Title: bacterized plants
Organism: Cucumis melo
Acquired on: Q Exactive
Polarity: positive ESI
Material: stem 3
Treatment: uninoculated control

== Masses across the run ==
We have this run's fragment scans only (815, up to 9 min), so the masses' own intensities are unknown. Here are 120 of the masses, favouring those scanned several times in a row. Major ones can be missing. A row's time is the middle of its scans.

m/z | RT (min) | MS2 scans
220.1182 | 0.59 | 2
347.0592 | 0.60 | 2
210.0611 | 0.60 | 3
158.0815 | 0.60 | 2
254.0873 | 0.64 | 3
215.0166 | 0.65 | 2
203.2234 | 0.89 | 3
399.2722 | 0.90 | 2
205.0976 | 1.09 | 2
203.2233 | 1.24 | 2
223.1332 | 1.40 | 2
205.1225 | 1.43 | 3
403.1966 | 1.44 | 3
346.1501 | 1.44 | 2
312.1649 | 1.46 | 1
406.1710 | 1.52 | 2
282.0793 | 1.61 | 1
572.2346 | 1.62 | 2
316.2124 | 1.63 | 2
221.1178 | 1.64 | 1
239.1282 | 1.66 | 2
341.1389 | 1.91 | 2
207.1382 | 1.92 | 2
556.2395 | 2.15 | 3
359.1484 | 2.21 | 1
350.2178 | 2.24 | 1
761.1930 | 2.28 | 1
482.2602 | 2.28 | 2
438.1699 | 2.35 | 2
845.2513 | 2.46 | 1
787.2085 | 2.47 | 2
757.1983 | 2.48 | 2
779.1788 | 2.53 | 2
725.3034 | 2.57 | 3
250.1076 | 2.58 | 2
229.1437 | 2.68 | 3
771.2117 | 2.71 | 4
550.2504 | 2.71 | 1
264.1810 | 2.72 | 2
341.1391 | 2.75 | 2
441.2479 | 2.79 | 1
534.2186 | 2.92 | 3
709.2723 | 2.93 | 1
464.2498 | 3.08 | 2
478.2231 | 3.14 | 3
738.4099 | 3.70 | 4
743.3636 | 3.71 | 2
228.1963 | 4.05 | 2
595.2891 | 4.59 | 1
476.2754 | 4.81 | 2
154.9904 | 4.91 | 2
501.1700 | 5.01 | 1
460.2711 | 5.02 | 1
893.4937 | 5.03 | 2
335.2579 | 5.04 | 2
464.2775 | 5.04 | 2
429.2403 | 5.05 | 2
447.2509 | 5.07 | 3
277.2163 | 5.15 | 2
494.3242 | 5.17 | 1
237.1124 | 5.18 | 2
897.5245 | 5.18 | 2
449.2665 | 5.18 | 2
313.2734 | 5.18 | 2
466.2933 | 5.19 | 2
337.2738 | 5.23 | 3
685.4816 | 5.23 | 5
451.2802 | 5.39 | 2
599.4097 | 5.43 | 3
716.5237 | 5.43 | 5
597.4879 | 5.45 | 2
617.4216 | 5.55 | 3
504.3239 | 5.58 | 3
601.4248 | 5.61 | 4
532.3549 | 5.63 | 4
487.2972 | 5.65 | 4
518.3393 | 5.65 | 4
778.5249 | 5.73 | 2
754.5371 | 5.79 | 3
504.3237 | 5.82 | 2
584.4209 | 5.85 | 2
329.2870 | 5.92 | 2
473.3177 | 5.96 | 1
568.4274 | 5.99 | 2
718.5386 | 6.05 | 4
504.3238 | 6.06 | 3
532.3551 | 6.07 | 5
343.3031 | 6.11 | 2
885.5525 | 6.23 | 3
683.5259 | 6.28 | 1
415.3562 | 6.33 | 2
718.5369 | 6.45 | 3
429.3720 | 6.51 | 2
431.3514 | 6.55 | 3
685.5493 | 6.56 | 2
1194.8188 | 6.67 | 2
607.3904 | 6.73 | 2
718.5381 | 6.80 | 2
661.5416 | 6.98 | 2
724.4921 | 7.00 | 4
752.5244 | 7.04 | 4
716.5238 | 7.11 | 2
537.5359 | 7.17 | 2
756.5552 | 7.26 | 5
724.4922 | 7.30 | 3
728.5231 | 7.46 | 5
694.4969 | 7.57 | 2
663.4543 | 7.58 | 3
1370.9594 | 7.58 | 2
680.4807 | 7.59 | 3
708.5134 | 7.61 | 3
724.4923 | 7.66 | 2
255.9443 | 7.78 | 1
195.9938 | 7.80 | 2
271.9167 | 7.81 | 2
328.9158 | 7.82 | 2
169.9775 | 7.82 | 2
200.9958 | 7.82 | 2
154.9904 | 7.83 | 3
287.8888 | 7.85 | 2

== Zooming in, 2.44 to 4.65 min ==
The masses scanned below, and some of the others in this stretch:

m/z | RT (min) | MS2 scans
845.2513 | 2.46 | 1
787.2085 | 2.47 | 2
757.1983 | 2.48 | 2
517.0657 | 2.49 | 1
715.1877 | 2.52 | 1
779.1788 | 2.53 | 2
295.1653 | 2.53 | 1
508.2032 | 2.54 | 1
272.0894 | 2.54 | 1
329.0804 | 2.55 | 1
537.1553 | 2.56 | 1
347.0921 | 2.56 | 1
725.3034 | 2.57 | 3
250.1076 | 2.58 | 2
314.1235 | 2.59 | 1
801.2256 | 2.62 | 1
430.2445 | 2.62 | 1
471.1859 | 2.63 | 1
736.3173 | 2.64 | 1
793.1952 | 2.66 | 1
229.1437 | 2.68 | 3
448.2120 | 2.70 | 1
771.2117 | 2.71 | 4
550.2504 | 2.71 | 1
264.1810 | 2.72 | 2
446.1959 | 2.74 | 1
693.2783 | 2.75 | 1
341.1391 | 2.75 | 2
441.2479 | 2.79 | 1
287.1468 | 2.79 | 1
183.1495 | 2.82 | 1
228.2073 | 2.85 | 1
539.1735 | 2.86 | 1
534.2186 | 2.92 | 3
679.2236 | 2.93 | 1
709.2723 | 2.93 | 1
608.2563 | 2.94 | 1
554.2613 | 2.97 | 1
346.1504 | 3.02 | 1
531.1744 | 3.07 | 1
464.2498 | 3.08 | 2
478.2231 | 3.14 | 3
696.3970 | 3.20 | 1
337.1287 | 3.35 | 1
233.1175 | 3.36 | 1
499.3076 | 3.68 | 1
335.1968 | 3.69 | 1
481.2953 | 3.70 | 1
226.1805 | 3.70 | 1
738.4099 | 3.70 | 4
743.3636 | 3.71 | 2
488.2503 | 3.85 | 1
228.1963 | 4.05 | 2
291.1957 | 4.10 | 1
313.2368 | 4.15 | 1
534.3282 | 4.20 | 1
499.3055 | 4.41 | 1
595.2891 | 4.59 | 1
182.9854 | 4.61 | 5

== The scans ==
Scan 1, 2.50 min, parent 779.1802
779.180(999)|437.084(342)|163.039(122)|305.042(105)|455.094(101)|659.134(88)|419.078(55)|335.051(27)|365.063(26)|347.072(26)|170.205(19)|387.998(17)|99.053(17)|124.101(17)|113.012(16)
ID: [M+Na]+ of C36H36O18; a weak lead is Isovitexin 7-O-(6'''-caffeoyl)-glucopyranoside, O=C(C=Cc1ccc(O)c(O)c1)OCC1OC(Oc2cc3oc(-c4ccc(O)cc4)cc(=O)c3c(O)c2C2OC(CO)C(O)C(O)C2O)C(O)C(O)C1O or something close to it. Likely class: Flavonoids.
Ranked candidates for C36H36O18 [M+Na]+: Isovitexin 7-O-(6'''-caffeoyl)-glucopyranoside, O=C(C=Cc1ccc(O)c(O)c1)OCC1OC(Oc2cc3oc(-c4ccc(O)cc4)cc(=O)c3c(O)c2C2OC(CO)C(O)C(O)C2O)C(O)C(O)C1O: 0.13; O=C(C=Cc1ccc(O)c(O)c1)OCC1OC(OC2C(c3c(O)cc4oc(-c5ccc(O)cc5)cc(=O)c4c3O)OC(CO)C(O)C2O)C(O)C(O)C1O: 0.06; other: 0.81
Annotated peaks: 779.180: C36H36NaO18+ (precursor); 455.094: C21H20NaO10+; 437.084: C21H18NaO9+; 365.063: C18H14NaO7+; 305.042: C16H10NaO5+; 163.039: C9H7O3+

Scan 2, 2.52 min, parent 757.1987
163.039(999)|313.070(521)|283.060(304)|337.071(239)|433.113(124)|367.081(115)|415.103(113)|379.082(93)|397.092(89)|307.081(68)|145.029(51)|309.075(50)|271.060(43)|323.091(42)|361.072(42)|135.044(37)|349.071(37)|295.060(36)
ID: Appears at about the same time as scan 1, and together they fit one molecule, C36H36O18, as [M+Na]+ there and [M+H]+ here. From this scan alone: [M+H]+ of C36H36O18; a weak lead is O=C(C=Cc1ccc(O)c(O)c1)OCC1OC(OC2C(c3c(O)cc4oc(-c5ccc(O)cc5)cc(=O)c4c3O)OC(CO)C(O)C2O)C(O)C(O)C1O or something close to it.
Ranked candidates for C36H36O18 [M+H]+: O=C(C=Cc1ccc(O)c(O)c1)OCC1OC(OC2C(c3c(O)cc4oc(-c5ccc(O)cc5)cc(=O)c4c3O)OC(CO)C(O)C2O)C(O)C(O)C1O: 0.23; Isovitexin 7-O-(6'''-caffeoyl)-glucopyranoside, O=C(C=Cc1ccc(O)c(O)c1)OCC1OC(Oc2cc3oc(-c4ccc(O)cc4)cc(=O)c3c(O)c2C2OC(CO)C(O)C(O)C2O)C(O)C(O)C1O: 0.08; other: 0.69
Annotated peaks: 433.113: C21H21O10+; 415.103: C21H19O9+; 397.092: C21H17O8+; 379.082: C21H15O7+; 367.081: C20H15O7+; 361.072: C21H13O6+; 337.071: C19H13O6+; 323.091: C19H15O5+; 313.070: C17H13O6+; 309.075: C18H13O5+; 307.081: C15H15O7+; 283.060: C16H11O5+; 271.060: C15H11O5+; 163.039: C9H7O3+; 145.029: C9H5O2+

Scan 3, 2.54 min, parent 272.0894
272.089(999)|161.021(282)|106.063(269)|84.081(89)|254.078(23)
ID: Likely formula C13H15NO4 ([M+Na]+, ion C13H15NNaO4+).
Ranked candidates for C13H15NO4 [M+Na]+: 1-(3-hydroxybenzoyl)piperidine-2-carboxylic acid, O=C(O)C1CCCCN1C(=O)c1cccc(O)c1: 0.17; other: 0.83
Annotated peaks: 272.089: C13H15NNaO4+ (precursor); 254.078: C13H13NNaO3+ loss of H2O; 161.021: C7H6NaO3+; 106.063: C5H9NNa+; 84.081: C5H10N+

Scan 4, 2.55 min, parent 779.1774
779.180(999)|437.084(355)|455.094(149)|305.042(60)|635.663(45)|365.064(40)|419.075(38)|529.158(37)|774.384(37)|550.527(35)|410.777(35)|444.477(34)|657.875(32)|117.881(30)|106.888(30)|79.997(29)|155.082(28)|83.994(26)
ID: [M+Na]+ of C36H36O18; a weak lead is Isovitexin 7-O-(6'''-caffeoyl)-glucopyranoside, O=C(C=Cc1ccc(O)c(O)c1)OCC1OC(Oc2cc3oc(-c4ccc(O)cc4)cc(=O)c3c(O)c2C2OC(CO)C(O)C(O)C2O)C(O)C(O)C1O or something close to it. Likely class: Flavonoids. A better scan would help confirm this.
Ranked candidates for C36H36O18 [M+Na]+: Isovitexin 7-O-(6'''-caffeoyl)-glucopyranoside, O=C(C=Cc1ccc(O)c(O)c1)OCC1OC(Oc2cc3oc(-c4ccc(O)cc4)cc(=O)c3c(O)c2C2OC(CO)C(O)C(O)C2O)C(O)C(O)C1O: 0.11; O=C(C=Cc1ccc(O)c(O)c1)OCC1OC(OC2C(c3c(O)cc4oc(-c5ccc(O)cc5)cc(=O)c4c3O)OC(CO)C(O)C2O)C(O)C(O)C1O: 0.05; other: 0.84
Annotated peaks: 779.180: C36H36NaO18+ (precursor); 455.094: C21H20NaO10+; 437.084: C21H18NaO9+; 365.064: C18H14NaO7+; 305.042: C16H10NaO5+

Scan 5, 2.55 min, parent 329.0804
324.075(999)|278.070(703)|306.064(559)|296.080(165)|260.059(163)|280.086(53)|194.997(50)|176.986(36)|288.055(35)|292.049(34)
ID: Reads as metal adduct ion.

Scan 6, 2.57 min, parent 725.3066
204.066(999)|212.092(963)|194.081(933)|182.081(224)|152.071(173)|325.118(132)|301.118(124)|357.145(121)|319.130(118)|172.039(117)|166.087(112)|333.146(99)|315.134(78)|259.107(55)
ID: Small ions: 166.087 C9H12NO2+, 152.071 C8H10NO2+. No formula scored well. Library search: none.

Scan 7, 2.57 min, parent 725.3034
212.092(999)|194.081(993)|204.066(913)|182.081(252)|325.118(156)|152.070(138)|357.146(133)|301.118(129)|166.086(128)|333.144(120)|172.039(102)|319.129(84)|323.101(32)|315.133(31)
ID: Small ions: 152.070 C8H10NO2+. Tentative formulas, best first: C36H45N4O12+ 0.09. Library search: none.

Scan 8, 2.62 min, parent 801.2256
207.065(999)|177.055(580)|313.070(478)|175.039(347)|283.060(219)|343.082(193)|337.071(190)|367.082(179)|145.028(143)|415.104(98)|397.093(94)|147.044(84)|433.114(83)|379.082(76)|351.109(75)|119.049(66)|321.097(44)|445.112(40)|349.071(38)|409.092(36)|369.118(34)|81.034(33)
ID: [M+H]+ of C38H40O19; a weak lead is 6'''-O-Sinapoylsaponarin, COc1cc(C=CC(=O)OCC2OC(Oc3cc4oc(-c5ccc(O)cc5)cc(=O)c4c(O)c3C3OC(CO)C(O)C(O)C3O)C(O)C(O)C2O)cc(OC)c1O or something close to it. Likely class: Flavonoids.
Ranked candidates for C38H40O19 [M+H]+: 6'''-O-Sinapoylsaponarin, COc1cc(C=CC(=O)OCC2OC(Oc3cc4oc(-c5ccc(O)cc5)cc(=O)c4c(O)c3C3OC(CO)C(O)C(O)C3O)C(O)C(O)C2O)cc(OC)c1O: 0.15; 2''-O-(6-sinapoylglucosyl)isovitexin, COc1cc(C=CC(=O)OCC2OC(OC3C(c4c(O)cc5oc(-c6ccc(O)cc6)cc(=O)c5c4O)OC(CO)C(O)C3O)C(O)C(O)C2O)cc(OC)c1O: 0.09; other: 0.76
Annotated peaks: 445.112: C22H21O10+; 433.114: C21H21O10+; 415.104: C21H19O9+; 397.093: C21H17O8+; 379.082: C21H15O7+; 367.082: C20H15O7+; 343.082: C18H15O7+; 337.071: C19H13O6+; 321.097: C16H17O7+; 313.070: C17H13O6+; 283.060: C16H11O5+; 207.065: C11H11O4+; 177.055: C10H9O3+; 175.039: C10H7O3+; 147.044: C9H7O2+; 145.028: C9H5O2+; 119.049: C8H7O+

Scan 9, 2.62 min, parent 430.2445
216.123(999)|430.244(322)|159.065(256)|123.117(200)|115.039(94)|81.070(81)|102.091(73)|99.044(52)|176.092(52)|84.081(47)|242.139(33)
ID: Likely COC(=O)CCC(=O)OCCN1C(C)(C)CC(OC(=O)CCC(=O)OC)CC1(C)C (C21H35NO8, [M+H]+). Likely class: Carboxylic acids and derivatives.
Ranked candidates for C21H35NO8 [M+H]+: COC(=O)CCC(=O)OCCN1C(C)(C)CC(OC(=O)CCC(=O)OC)CC1(C)C: 0.78; other: 0.22
Annotated peaks: 430.244: C21H36NO8+ (precursor); 216.123: C10H18NO4+; 176.092: C7H14NO4+; 159.065: C7H11O4+ from *CCOC(=O)CCC(=O)OC; 123.117: C9H15+; 115.039: C5H7O3+ from *C(=O)CCC(=O)OC; 102.091: C5H12NO+; 99.044: C5H7O2+; 84.081: C5H10N+ tetrahydropyridinium (piperidine type); 81.070: C6H9+

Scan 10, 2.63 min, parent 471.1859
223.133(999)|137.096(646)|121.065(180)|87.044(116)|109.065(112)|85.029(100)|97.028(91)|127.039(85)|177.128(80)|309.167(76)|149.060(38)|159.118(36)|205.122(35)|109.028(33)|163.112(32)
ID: Best ion formula, uncertain: C22H31O11+.
Annotated peaks: 223.133: C13H19O3+; 177.128: C12H17O+; 137.096: C9H13O+; 127.039: C6H7O3+; 121.065: C8H9O+; 109.065: C7H9O+; 97.028: C5H5O2+; 87.044: C4H7O2+; 85.029: C4H5O2+

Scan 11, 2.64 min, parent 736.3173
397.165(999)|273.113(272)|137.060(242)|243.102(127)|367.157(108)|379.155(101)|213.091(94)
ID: Small ions: 137.060 C8H9O2+. Tentative formulas, best first: C36H50NO15+ 0.24. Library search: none.

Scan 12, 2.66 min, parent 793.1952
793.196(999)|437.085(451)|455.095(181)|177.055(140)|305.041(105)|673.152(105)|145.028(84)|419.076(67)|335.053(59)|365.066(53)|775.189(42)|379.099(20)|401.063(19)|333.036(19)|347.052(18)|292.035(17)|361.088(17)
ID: Likely formula C37H38O18 ([M+Na]+, ion C37H38NaO18+). Likely class: Flavonoids.
Ranked candidates for C37H38O18 [M+Na]+: 2''-O-(6-feruloylglucosyl)isovitexin, COc1cc(C=CC(=O)OCC2OC(OC3C(c4c(O)cc5oc(-c6ccc(O)cc6)cc(=O)c5c4O)OC(CO)C(O)C3O)C(O)C(O)C2O)ccc1O: 0.27; 6'''-Feruloylsaponarin, COc1cc(C=CC(=O)OCC2OC(Oc3cc4oc(-c5ccc(O)cc5)cc(=O)c4c(O)c3C3OC(CO)C(O)C(O)C3O)C(O)C(O)C2O)ccc1O: 0.12; other: 0.61
Annotated peaks: 793.196: C37H38NaO18+ (precursor); 673.152: C33H30NaO14+; 455.095: C21H20NaO10+; 437.085: C21H18NaO9+; 419.076: C23H15O8+; 401.063: C21H14NaO7+; 379.099: C16H20NaO9+; 365.066: C20H13O7+; 335.053: C17H12NaO6+; 333.036: C17H10NaO6+; 177.055: C10H9O3+; 145.028: C9H5O2+

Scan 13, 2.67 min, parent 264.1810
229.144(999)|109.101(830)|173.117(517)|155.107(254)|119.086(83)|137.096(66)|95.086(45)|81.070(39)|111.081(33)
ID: A weak lead: MG 9:1;O, C12H22O5, [M+NH4]+.
Annotated peaks: 229.144: C12H21O4+ loss of H2O + NH3; 173.117: C9H17O3+ loss of C3H9NO2; 155.107: C9H15O2+; 137.096: C9H13O+; 119.086: C9H11+; 109.101: C8H13+; 95.086: C7H11+

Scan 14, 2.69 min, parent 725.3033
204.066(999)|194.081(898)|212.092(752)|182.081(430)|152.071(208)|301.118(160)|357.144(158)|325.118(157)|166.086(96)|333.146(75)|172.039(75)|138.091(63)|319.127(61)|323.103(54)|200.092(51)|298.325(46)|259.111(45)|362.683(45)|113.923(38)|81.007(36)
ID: Small ions: 152.071 C8H10NO2+. Tentative formulas, best first: C36H45N4O12+ 0.09. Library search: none.

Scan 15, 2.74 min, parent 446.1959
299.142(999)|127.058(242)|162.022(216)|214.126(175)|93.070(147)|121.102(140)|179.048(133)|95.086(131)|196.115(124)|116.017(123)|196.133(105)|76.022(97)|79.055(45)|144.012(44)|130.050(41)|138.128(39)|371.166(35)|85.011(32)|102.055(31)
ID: Best ion formula, uncertain: C19H32N3O7S+.
Annotated peaks: 299.142: C14H23N2O3S+; 214.126: C11H20NOS+; 196.133: C11H18NO2+; 196.115: C11H18NS+; 162.022: C5H8NO3S+; 144.012: C5H6NO2S+; 130.050: C5H8NO3+; 127.058: C7H11S+; 121.102: C9H13+; 116.017: C4H6NOS+; 95.086: C7H11+; 93.070: C7H9+; 79.055: C6H7+; 76.022: C2H6NS+

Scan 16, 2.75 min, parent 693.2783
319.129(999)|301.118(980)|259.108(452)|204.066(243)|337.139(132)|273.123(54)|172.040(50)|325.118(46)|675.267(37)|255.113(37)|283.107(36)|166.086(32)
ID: Likely formula C35H40N4O11 ([M+H]+, ion C35H41N4O11+).
Annotated peaks: 337.139: C16H21N2O6+; 325.118: C18H17N2O4+; 319.129: C16H19N2O5+; 301.118: C16H17N2O4+; 273.123: C15H17N2O3+; 259.108: C14H15N2O3+; 204.066: C11H10NO3+; 172.040: C10H6NO2+

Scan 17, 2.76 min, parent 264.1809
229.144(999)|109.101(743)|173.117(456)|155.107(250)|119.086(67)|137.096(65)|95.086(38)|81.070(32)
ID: A weak lead: MG 9:1;O, C12H22O5, [M+NH4]+.
Annotated peaks: 229.144: C12H21O4+ loss of H2O + NH3; 173.117: C9H17O3+ loss of C3H9NO2; 155.107: C9H15O2+; 137.096: C9H13O+; 119.086: C9H11+; 109.101: C8H13+

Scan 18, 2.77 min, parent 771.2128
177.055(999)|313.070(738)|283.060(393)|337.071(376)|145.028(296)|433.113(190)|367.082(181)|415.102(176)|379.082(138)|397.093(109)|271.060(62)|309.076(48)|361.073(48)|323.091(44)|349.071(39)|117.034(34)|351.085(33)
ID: Comes out with scan 12, and the two masses fit one molecule, C37H38O18, as [M+Na]+ there and [M+H]+ here. That would make the ion C37H39O18+.
Annotated peaks: 433.113: C21H21O10+; 415.102: C21H19O9+; 397.093: C21H17O8+; 379.082: C21H15O7+; 367.082: C20H15O7+; 337.071: C19H13O6+; 323.091: C19H15O5+; 313.070: C17H13O6+; 309.076: C18H13O5+; 283.060: C16H11O5+; 271.060: C15H11O5+; 177.055: C10H9O3+; 145.028: C9H5O2+

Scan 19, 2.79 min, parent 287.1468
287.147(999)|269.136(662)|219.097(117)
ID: Best ion formula, uncertain: C12H24NaO6+. A better scan would help confirm this.
Ranked candidates for C12H24O6 [M+Na]+: cyclododecane-1,1,2,2,3,3-hexol, OC1(O)CCCCCCCCCC(O)(O)C1(O)O: 0.12; cyclododecane-1,2,5,6,9,10-hexol, OC1CCC(O)C(O)CCC(O)C(O)CCC1O: 0.04; other: 0.84
Annotated peaks: 287.147: C12H24NaO6+ (precursor); 269.136: C12H22NaO5+ loss of H2O

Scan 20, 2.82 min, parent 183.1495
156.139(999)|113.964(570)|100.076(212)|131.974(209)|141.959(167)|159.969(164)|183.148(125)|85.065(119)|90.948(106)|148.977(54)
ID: Likely formula C10H18N2O ([M+H]+, ion C10H19N2O+). A better scan would help confirm this.
Annotated peaks: 183.148: C10H19N2O+ (precursor); 156.139: C9H18NO+ loss of HCN; 100.076: C5H10NO+ loss of C5H9N; 85.065: C5H9O+ loss of C5H10N2

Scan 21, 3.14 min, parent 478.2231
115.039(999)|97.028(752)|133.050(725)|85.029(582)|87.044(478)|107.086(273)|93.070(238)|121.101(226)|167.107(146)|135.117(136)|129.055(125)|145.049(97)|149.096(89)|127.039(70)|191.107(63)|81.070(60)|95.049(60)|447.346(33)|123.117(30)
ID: Tentative formulas, best first: C28H32NO6+ 0.83. If C28H32NO6+: fragment formulas: 191.107 C12H15O2+, 167.107 C10H15O2+, 149.096 C10H13O+, 145.049 C6H9O4+, 135.117 C10H15+, 133.050 C5H9O4+, 129.055 C6H9O3+, 127.039 C6H7O3+, 121.101 C9H13+, 115.039 C5H7O3+, 107.086 C8H11+, 97.028 C5H5O2+, 95.049 C6H7O+, 93.070 C7H9+, 87.044 C4H7O2+, 85.029 C4H5O2+, 81.070 C6H9+. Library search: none.

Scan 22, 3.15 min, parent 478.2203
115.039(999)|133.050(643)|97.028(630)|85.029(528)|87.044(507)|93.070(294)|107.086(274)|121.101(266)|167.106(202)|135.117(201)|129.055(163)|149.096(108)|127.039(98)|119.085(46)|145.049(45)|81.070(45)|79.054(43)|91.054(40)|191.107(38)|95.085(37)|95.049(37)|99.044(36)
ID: Small ions: 149.096 C10H13O+, 135.117 C10H15+, 133.050 C5H9O4+, 129.055 C6H9O3+, 127.039 C6H7O3+, 121.101 C9H13+, 115.039 C5H7O3+, 107.086 C8H11+, 97.028 C5H5O2+, 93.070 C7H9+, 87.044 C4H7O2+, 85.029 C4H5O2+. Tentative formulas, best first: C21H37NO9P+ 0.47. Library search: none.

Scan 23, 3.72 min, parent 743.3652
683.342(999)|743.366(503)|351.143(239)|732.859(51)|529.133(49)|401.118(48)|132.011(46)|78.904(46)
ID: Precursor loses C2H4O2 to 683.342. Tentative formulas, best first: C40H55O13+ 0.60. The first would be C40H54O13 as [M+H]+. If C40H55O13+: fragments: 683.342 C38H51O11+, 529.133 C26H25O12+, 401.118 C28H17O3+, 351.143 C18H23O7+. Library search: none.

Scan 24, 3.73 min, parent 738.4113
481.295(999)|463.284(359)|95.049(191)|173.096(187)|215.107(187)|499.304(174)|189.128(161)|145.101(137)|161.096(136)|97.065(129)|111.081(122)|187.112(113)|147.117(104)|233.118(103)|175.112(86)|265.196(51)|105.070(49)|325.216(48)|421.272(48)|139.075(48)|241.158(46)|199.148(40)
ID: Small ions: 147.117 C11H15+, 145.101 C11H13+, 111.081 C7H11O+, 97.065 C6H9O+, 95.049 C6H7O+. No formula scored well. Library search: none.

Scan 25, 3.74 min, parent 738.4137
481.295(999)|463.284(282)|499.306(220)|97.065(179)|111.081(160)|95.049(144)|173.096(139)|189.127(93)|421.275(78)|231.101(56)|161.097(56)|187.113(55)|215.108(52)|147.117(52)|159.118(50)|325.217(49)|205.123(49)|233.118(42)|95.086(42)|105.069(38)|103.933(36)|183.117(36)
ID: Small ions: 147.117 C11H15+, 111.081 C7H11O+, 97.065 C6H9O+, 95.049 C6H7O+. No formula scored well. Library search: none.

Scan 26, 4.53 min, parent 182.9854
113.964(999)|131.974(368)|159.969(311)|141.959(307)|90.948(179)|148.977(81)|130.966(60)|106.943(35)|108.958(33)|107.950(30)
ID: Reads as inorganic or metal-containing ion.

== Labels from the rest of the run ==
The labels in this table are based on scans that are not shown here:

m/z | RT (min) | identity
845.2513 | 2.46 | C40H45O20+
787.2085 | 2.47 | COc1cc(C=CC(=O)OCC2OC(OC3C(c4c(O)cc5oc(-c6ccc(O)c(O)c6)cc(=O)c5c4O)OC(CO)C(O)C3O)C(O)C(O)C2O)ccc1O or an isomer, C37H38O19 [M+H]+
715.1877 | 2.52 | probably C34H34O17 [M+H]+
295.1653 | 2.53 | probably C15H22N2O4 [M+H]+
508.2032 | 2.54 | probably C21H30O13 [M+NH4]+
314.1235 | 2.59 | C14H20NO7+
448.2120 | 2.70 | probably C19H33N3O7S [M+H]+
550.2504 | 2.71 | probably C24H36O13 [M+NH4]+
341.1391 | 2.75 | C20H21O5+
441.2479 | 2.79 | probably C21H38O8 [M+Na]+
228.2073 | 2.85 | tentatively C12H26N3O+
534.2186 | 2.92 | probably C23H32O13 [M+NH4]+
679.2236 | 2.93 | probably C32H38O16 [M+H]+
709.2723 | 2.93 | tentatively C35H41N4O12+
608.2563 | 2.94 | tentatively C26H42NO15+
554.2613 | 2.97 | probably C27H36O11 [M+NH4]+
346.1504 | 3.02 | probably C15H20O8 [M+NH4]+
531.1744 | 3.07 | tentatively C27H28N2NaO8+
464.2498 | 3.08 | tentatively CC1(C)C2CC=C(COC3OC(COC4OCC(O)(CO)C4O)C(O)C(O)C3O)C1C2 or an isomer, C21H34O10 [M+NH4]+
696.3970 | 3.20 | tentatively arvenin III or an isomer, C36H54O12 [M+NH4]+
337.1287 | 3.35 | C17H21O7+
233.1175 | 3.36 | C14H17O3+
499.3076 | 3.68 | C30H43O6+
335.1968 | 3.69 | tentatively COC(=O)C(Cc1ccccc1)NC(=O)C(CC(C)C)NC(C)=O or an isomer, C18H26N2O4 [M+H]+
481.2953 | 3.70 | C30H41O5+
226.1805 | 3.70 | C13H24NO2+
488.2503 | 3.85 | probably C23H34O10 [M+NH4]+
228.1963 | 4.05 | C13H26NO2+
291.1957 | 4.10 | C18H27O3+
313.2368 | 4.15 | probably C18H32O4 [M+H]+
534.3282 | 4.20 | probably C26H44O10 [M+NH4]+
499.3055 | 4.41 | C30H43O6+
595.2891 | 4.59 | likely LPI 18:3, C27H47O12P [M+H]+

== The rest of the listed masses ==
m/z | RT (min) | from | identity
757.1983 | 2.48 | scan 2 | tentatively O=C(C=Cc1ccc(O)c(O)c1)OCC1OC(OC2C(c3c(O)cc4oc(-c5ccc(O)cc5)cc(=O)c4c3O)OC(CO)C(O)C2O)C(O)C(O)C1O or an isomer, C36H36O18 [M+H]+
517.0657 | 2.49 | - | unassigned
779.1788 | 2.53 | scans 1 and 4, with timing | tentatively Isovitexin 7-O-(6'''-caffeoyl)-glucopyranoside or an isomer, C36H36O18 [M+Na]+, though it may just be [M+Na]+ of the molecule that gives 757.1983 (C36H36O18)
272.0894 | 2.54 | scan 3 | probably C13H15NO4 [M+Na]+
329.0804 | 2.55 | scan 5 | probably a metal adduct ion
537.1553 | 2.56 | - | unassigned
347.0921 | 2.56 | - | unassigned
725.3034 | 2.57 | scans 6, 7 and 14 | unassigned
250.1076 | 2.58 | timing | probably [M+H]+ of the molecule that gives 272.0894 (C13H15NO4)
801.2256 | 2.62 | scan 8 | tentatively 6'''-O-Sinapoylsaponarin or an isomer, C38H40O19 [M+H]+
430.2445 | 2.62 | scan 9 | likely COC(=O)CCC(=O)OCCN1C(C)(C)CC(OC(=O)CCC(=O)OC)CC1(C)C, C21H35NO8 [M+H]+, usually a lab contaminant
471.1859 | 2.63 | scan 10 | tentatively C22H31O11+
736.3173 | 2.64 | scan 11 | unassigned
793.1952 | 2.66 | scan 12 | probably C37H38O18 [M+Na]+
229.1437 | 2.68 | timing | probably [M+H-H2O]+ of the molecule that gives 264.1810 (tentatively MG 9:1;O)
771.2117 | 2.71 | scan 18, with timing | probably [M+H]+ of the molecule that gives 793.1952 (C37H38O18)
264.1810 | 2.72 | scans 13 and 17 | tentatively MG 9:1;O, C12H22O5 [M+NH4]+
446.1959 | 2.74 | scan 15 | tentatively C19H32N3O7S+
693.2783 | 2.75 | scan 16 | probably C35H40N4O11 [M+H]+
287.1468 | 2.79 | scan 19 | tentatively C12H24NaO6+
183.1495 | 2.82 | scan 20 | probably C10H18N2O [M+H]+
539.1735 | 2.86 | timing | probably [M+Na]+ of the molecule that gives 534.2186 (C23H32O13)
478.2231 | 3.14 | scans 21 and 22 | unassigned
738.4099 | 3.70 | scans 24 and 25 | unassigned
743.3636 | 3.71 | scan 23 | unassigned
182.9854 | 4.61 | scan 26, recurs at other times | probably an inorganic or metal-containing ion (perhaps background, or a peak's tail)

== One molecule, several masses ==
- At 2.54 min, 2 masses probably come from one molecule, C13H15NO4: 272.0894 [M+Na]+ and 250.1076 [M+H]+.
- At 2.66 min, 2 masses probably come from one molecule, C37H38O18: 793.1952 [M+Na]+ and 771.2117 [M+H]+.
- At 2.72 min, 2 masses probably come from one molecule, tentatively MG 9:1;O (C12H22O5): 264.1810 [M+NH4]+ and 229.1437 [M+H-H2O]+.
- At 2.92 min, 2 masses probably come from one molecule, C23H32O13: 534.2186 [M+NH4]+ and 539.1735 [M+Na]+.